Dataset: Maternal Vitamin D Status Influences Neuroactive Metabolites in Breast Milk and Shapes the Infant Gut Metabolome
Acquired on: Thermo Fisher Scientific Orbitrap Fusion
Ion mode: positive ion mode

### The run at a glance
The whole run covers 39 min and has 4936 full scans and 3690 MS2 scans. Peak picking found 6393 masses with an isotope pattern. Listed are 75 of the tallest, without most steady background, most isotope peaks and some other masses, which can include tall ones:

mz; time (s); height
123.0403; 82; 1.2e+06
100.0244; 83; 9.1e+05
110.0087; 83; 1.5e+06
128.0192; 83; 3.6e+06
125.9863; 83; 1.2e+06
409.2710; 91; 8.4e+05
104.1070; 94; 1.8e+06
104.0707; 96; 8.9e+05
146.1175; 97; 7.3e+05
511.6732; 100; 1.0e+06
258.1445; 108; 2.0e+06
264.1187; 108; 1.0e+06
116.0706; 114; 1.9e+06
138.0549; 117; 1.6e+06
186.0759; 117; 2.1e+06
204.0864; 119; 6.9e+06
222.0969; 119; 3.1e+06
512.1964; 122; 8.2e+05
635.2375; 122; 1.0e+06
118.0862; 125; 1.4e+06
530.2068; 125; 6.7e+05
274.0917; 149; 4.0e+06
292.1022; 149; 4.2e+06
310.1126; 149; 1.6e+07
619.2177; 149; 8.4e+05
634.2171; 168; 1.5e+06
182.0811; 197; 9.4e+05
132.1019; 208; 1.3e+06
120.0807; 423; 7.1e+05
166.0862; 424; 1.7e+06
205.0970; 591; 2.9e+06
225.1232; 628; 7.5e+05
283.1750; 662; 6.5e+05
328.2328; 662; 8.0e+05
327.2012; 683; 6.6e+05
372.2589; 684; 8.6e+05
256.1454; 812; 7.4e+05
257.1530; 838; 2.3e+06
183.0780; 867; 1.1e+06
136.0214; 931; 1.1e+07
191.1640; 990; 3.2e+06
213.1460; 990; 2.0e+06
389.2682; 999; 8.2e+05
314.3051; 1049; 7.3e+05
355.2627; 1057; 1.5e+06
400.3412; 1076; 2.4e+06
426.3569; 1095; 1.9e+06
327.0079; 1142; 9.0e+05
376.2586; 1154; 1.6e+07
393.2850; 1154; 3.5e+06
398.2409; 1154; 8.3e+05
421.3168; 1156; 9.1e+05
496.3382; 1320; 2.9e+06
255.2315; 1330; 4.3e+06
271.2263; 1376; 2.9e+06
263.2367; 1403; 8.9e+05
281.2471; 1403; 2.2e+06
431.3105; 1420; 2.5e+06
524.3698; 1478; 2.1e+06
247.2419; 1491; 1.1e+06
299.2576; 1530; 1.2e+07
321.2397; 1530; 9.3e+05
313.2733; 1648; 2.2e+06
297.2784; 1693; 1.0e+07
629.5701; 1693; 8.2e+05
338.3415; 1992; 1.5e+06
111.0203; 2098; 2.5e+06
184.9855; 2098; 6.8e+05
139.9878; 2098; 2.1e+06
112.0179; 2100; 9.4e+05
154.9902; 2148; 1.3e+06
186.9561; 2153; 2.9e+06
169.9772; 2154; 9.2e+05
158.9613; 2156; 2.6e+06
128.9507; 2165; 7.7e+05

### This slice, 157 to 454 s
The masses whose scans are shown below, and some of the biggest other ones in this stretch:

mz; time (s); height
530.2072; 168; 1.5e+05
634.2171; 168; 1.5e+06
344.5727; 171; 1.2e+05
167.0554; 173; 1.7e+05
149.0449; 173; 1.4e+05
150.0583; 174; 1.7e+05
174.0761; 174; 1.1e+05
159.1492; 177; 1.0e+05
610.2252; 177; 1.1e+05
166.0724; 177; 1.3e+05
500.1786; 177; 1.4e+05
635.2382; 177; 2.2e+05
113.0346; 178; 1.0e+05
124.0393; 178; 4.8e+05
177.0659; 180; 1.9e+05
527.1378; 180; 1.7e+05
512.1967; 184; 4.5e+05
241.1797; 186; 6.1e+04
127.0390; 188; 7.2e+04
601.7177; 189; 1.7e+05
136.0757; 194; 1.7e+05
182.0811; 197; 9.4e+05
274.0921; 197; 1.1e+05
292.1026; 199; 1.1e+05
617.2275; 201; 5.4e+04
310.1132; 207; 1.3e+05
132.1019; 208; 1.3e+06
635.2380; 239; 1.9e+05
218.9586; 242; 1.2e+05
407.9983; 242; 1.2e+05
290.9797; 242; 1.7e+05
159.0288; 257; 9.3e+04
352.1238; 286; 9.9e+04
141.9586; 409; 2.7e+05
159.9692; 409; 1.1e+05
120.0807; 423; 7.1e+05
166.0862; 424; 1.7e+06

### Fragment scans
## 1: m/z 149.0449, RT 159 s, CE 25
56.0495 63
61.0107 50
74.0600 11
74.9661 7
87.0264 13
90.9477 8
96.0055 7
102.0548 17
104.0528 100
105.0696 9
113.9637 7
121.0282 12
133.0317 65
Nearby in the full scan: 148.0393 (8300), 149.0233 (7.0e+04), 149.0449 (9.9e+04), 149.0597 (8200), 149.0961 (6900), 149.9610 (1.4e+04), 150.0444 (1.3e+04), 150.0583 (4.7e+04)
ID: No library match. Formula: undetermined. Fragments with one fitting formula: 56.0495 C3H6N+. The spectrum may be mixed.

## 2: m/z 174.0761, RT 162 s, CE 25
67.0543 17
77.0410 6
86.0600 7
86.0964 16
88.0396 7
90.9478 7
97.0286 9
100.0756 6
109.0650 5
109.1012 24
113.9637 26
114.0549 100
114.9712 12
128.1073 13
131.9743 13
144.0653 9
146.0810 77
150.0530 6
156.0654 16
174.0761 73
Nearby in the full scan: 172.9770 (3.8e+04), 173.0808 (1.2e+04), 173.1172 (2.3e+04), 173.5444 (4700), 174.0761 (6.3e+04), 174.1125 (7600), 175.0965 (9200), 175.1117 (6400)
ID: Ion formula probably C7H12NO4+.
Assigned peaks: m/z 174.0761 precursor | m/z 156.0654 C7H10NO3+ | m/z 146.0810 C6H12NO3+ | m/z 144.0653 C6H10NO3+ | m/z 114.0549 C5H8NO2+ | m/z 100.0756 C5H10NO+ | m/z 97.0286 C5H5O2+ | m/z 88.0396 C3H6NO2+ | m/z 86.0964 C5H12N+ | m/z 86.0600 C4H8NO+ | m/z 67.0543 C5H7+

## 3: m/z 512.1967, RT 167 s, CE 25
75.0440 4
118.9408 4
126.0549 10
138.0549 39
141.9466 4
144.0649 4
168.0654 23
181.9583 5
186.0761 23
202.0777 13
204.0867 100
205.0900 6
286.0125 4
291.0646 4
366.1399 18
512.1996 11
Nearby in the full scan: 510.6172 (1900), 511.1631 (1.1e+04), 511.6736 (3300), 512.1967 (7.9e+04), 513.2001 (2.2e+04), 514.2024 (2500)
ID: Tentatively globo-H, CC(=O)NC1C(O)OC(CO)C(O)C1OC1OC(CO)C(O)C(O)C1OC1OC(C)C(O)C(O)C1O or a related isomer (C20H35NO15, [M+H-H2O]+).
Structure candidates for C20H35NO15 [M+H-H2O]+, most likely first: globo-H, CC(=O)NC1C(O)OC(CO)C(O)C1OC1OC(CO)C(O)C(O)C1OC1OC(C)C(O)C(O)C1O 19% | Glycan Le-X Trisaccharide, CC(=O)NC1C(O)OC(CO)C(OC2OC(CO)C(O)C(O)C2O)C1OC1OC(C)C(O)C(O)C1O 8% | Glycan Le-A Trisaccharide, CC(=O)NC1C(O)OC(CO)C(OC2OC(C)C(O)C(O)C2O)C1OC1OC(CO)C(O)C(O)C1O 6% | none of these 67%
Assigned peaks: m/z 512.1996 precursor | m/z 366.1399 C14H24NO10+ | m/z 204.0867 C8H14NO5+ | m/z 186.0761 C8H12NO4+ | m/z 168.0654 C8H10NO3+ | m/z 144.0649 C6H10NO3+ | m/z 138.0549 C7H8NO2+ | m/z 126.0549 C6H8NO2+

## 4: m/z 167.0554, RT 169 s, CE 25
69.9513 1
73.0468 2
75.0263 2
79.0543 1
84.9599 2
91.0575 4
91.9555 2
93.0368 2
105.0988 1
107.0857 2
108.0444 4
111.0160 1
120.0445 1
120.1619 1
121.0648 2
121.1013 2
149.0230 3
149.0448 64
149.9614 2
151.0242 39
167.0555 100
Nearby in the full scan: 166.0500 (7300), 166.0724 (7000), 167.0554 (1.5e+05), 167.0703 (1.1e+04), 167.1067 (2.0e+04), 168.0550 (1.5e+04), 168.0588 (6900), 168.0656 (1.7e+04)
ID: Reads as siloxane background ion.

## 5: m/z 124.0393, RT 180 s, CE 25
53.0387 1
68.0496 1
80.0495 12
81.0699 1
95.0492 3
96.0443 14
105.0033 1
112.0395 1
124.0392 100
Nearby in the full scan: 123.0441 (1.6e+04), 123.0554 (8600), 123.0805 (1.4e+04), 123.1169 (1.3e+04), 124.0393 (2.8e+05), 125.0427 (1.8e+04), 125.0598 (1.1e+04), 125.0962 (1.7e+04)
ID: Ion formula C6H6NO2+; adduct and structure open.
Assigned peaks: m/z 124.0392 precursor | m/z 96.0443 C5H6NO+ | m/z 80.0495 C5H6N+ | m/z 68.0496 C4H6N+ | m/z 53.0387 C4H5+

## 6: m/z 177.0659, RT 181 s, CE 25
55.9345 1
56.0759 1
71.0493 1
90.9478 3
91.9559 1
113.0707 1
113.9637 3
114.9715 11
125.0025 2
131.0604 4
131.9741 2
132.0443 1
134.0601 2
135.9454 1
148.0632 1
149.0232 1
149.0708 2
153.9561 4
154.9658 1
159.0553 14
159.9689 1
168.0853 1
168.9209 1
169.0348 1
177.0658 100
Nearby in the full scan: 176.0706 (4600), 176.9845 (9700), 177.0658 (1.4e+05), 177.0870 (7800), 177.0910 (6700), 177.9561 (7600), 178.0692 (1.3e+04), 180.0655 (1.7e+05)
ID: Ion formula probably C9H9N2O2+.

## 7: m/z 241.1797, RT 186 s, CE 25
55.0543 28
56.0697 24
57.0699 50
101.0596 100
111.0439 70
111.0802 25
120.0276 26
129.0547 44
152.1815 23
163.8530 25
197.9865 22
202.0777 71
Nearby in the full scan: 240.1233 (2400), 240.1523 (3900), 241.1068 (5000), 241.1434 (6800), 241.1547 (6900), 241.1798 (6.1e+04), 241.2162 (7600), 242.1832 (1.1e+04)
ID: Ion formula C14H25O3+; adduct and structure open.
Assigned peaks: m/z 129.0547 C6H9O3+ | m/z 111.0802 C7H11O+ | m/z 111.0439 C6H7O2+ | m/z 101.0596 C5H9O2+ | m/z 57.0699 C4H9+ | m/z 55.0543 C4H7+

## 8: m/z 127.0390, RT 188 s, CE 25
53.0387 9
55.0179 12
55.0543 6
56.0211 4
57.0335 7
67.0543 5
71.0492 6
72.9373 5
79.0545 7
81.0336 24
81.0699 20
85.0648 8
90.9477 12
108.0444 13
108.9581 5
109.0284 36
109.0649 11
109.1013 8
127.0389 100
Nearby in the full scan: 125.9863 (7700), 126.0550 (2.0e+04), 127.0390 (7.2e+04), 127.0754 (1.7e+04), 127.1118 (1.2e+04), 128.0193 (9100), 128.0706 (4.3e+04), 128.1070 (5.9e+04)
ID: Ion formula C6H7O3+; adduct and structure open.
Assigned peaks: m/z 127.0389 precursor | m/z 109.0284 C6H5O2+ | m/z 81.0336 C5H5O+ | m/z 71.0492 C4H7O+ | m/z 57.0335 C3H5O+ | m/z 55.0543 C4H7+ | m/z 55.0179 C3H3O+ | m/z 53.0387 C4H5+

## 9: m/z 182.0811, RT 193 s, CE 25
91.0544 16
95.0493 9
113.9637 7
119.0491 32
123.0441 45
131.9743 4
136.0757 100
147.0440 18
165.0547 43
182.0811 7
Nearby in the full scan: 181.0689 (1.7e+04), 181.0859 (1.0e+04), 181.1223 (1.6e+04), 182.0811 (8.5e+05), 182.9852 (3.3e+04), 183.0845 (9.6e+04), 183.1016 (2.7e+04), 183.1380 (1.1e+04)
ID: Ion formula C9H12NO3+; adduct and structure open. Likely class: Carboxylic acids and derivatives.
Assigned peaks: m/z 182.0811 precursor | m/z 165.0547 C9H9O3+ | m/z 147.0440 C9H7O2+ | m/z 136.0757 C8H10NO+ | m/z 123.0441 C7H7O2+ | m/z 119.0491 C8H7O+ | m/z 95.0493 C6H7O+ | m/z 91.0544 C7H7+

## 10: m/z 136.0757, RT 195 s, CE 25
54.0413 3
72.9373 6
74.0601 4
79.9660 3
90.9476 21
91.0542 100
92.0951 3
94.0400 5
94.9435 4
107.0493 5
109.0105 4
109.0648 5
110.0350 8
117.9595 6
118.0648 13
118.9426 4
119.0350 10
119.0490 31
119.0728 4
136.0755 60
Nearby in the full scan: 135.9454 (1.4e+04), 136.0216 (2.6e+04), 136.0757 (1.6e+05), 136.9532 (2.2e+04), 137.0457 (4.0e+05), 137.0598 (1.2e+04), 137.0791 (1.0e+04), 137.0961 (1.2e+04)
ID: Appears at about the same time as scan 9, which has this ion among its fragments, so it may be a piece formed before the scan. From this scan alone: Ion formula C8H10NO+; adduct and structure open. May be an in-source fragment.
Assigned peaks: m/z 136.0755 precursor | m/z 119.0490 C8H7O+ | m/z 118.0648 C8H8N+ | m/z 109.0648 C7H9O+ | m/z 107.0493 C7H7O+ | m/z 91.0542 C7H7+

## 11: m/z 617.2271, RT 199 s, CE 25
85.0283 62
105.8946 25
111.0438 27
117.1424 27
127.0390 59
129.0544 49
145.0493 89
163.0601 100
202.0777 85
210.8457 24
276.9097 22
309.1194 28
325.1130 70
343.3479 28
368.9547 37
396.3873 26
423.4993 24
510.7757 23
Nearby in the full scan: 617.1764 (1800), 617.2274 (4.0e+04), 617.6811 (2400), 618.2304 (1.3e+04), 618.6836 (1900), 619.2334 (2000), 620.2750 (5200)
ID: Ion formula probably C24H41O18+.
Assigned peaks: m/z 325.1130 C12H21O10+ | m/z 163.0601 C6H11O5+ | m/z 145.0493 C6H9O4+ | m/z 129.0544 C6H9O3+ | m/z 127.0390 C6H7O3+ | m/z 111.0438 C6H7O2+ | m/z 85.0283 C4H5O2+

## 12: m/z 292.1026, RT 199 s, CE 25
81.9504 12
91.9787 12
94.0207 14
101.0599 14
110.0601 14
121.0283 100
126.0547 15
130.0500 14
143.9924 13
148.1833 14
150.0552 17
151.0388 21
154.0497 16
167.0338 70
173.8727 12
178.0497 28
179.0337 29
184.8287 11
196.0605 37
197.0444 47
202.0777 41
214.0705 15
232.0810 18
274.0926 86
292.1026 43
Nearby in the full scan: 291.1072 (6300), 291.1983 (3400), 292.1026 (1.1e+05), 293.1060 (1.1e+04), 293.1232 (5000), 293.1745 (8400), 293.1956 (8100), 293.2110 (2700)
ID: Ion formula C11H18NO8+; adduct and structure open.
Assigned peaks: m/z 292.1026 precursor | m/z 274.0926 C11H16NO7+ | m/z 232.0810 C9H14NO6+ | m/z 214.0705 C9H12NO5+ | m/z 197.0444 C9H9O5+ | m/z 196.0605 C9H10NO4+ | m/z 179.0337 C9H7O4+ | m/z 178.0497 C9H8NO3+ | m/z 167.0338 C8H7O4+ | m/z 154.0497 C7H8NO3+ | m/z 151.0388 C8H7O3+ | m/z 150.0552 C8H8NO2+ | m/z 143.9924 C4H2NO5+ | m/z 130.0500 C5H8NO3+ | m/z 126.0547 C6H8NO2+ | m/z 121.0283 C7H5O2+ | m/z 110.0601 C6H8NO+ | m/z 101.0599 C5H9O2+

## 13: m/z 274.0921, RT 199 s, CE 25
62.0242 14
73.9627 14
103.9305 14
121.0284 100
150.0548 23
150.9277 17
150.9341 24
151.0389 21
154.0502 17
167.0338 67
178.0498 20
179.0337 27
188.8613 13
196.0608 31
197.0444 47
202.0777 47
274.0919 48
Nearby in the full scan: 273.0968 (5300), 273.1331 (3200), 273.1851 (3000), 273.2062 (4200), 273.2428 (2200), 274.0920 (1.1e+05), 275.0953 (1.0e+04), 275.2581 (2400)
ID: [M+H-2H2O]+ of C11H19NO9; best candidate, uncertain: N-acetylneuraminate, CC(=O)NC1C(O)CC(O)(C(=O)O)OC1C(O)C(O)CO.
Structure candidates, most likely first: N-acetylneuraminate, CC(=O)NC1C(O)CC(O)(C(=O)O)OC1C(O)C(O)CO as [M+H-2H2O]+ 57% | 5-N-Acetyl-2-deoxy-2,3-didehydro-neuraminic acid, CC(=O)NC1C(O)C=C(C(=O)O)OC1C(O)C(O)CO as [M+H-H2O]+ 18% | CC(=O)NC1C2CC(O)(OC1C(O)C(O)CO)C(=O)O2 as [M+H-H2O]+ 4% | none of these 21%
Assigned peaks: m/z 274.0919 precursor | m/z 197.0444 C9H9O5+ | m/z 196.0608 C9H10NO4+ | m/z 179.0337 C9H7O4+ | m/z 178.0498 C9H8NO3+ | m/z 167.0338 C8H7O4+ | m/z 154.0502 C7H8NO3+ | m/z 151.0389 C8H7O3+ | m/z 150.0548 C8H8NO2+ | m/z 121.0284 C7H5O2+ | m/z 62.0242 CH4NO2+

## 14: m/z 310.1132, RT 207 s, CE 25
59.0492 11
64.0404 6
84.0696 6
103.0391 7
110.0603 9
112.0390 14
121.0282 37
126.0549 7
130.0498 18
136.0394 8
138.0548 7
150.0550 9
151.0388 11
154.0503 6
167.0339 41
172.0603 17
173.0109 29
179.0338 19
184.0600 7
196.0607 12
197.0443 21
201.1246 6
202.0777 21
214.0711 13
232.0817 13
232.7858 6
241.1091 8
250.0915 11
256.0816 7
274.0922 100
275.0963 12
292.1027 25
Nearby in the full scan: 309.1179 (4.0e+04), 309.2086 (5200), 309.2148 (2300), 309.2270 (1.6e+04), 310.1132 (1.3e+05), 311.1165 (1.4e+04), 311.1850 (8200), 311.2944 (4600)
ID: Ion C11H20NO9+, likely [M+H]+ of C11H19NO9; structure open.
Assigned peaks: m/z 292.1027 C11H18NO8+ | m/z 274.0922 C11H16NO7+ | m/z 256.0816 C11H14NO6+ | m/z 250.0915 C9H16NO7+ | m/z 232.0817 C9H14NO6+ | m/z 214.0711 C9H12NO5+ | m/z 197.0443 C9H9O5+ | m/z 196.0607 C9H10NO4+ | m/z 184.0600 C8H10NO4+ | m/z 179.0338 C9H7O4+ | m/z 172.0603 C7H10NO4+ | m/z 167.0339 C8H7O4+ | m/z 154.0503 C7H8NO3+ | m/z 151.0388 C8H7O3+ | m/z 150.0550 C8H8NO2+ | m/z 138.0548 C7H8NO2+ | m/z 136.0394 C7H6NO2+ | m/z 130.0498 C5H8NO3+ | m/z 126.0549 C6H8NO2+ | m/z 121.0282 C7H5O2+ | m/z 112.0390 C5H6NO2+ | m/z 110.0603 C6H8NO+ | m/z 103.0391 C4H7O3+ | m/z 59.0492 C3H7O+

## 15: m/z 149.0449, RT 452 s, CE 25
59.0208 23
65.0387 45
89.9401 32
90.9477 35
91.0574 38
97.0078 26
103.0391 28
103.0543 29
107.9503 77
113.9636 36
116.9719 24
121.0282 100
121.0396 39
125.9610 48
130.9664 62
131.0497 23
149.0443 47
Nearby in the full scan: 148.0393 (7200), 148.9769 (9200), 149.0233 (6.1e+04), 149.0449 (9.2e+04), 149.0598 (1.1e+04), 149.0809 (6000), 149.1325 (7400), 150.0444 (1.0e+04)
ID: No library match. Formula: undetermined. Fragments with one fitting formula: 103.0391 C4H7O3+. The spectrum may be mixed.

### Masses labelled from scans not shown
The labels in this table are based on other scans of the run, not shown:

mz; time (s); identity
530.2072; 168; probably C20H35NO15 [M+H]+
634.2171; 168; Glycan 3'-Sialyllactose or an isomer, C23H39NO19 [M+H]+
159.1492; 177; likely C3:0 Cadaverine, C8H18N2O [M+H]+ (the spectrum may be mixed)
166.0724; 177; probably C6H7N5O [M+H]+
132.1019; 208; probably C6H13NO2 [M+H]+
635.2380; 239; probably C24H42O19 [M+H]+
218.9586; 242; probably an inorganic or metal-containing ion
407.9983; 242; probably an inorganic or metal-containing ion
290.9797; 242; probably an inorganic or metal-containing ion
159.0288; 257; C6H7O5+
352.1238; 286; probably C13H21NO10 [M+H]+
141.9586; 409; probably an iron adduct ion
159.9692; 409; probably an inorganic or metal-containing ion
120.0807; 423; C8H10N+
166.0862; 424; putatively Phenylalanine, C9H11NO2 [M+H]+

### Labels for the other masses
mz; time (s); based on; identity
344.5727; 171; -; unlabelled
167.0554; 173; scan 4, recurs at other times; probably a siloxane background ion (perhaps background, or a peak's tail)
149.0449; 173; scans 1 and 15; unlabelled
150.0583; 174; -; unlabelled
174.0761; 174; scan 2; tentatively C7H12NO4+
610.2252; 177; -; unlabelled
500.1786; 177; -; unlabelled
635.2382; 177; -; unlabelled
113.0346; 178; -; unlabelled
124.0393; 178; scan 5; C6H6NO2+
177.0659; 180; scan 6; tentatively C9H9N2O2+
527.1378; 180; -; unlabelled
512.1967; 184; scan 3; tentatively globo-H or an isomer, C20H35NO15 [M+H-H2O]+
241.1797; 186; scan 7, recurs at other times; C14H25O3+ (perhaps background, or a peak's tail)
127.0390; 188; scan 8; C6H7O3+
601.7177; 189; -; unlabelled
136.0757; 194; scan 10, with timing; C8H10NO+, probably an in-source fragment of the molecule that gives 182.0811 (C9H12NO3+)
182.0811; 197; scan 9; C9H12NO3+
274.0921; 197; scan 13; tentatively N-acetylneuraminate, C11H19NO9 [M+H-2H2O]+
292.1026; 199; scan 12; C11H18NO8+
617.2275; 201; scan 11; tentatively C24H41O18+
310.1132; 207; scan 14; probably C11H19NO9 [M+H]+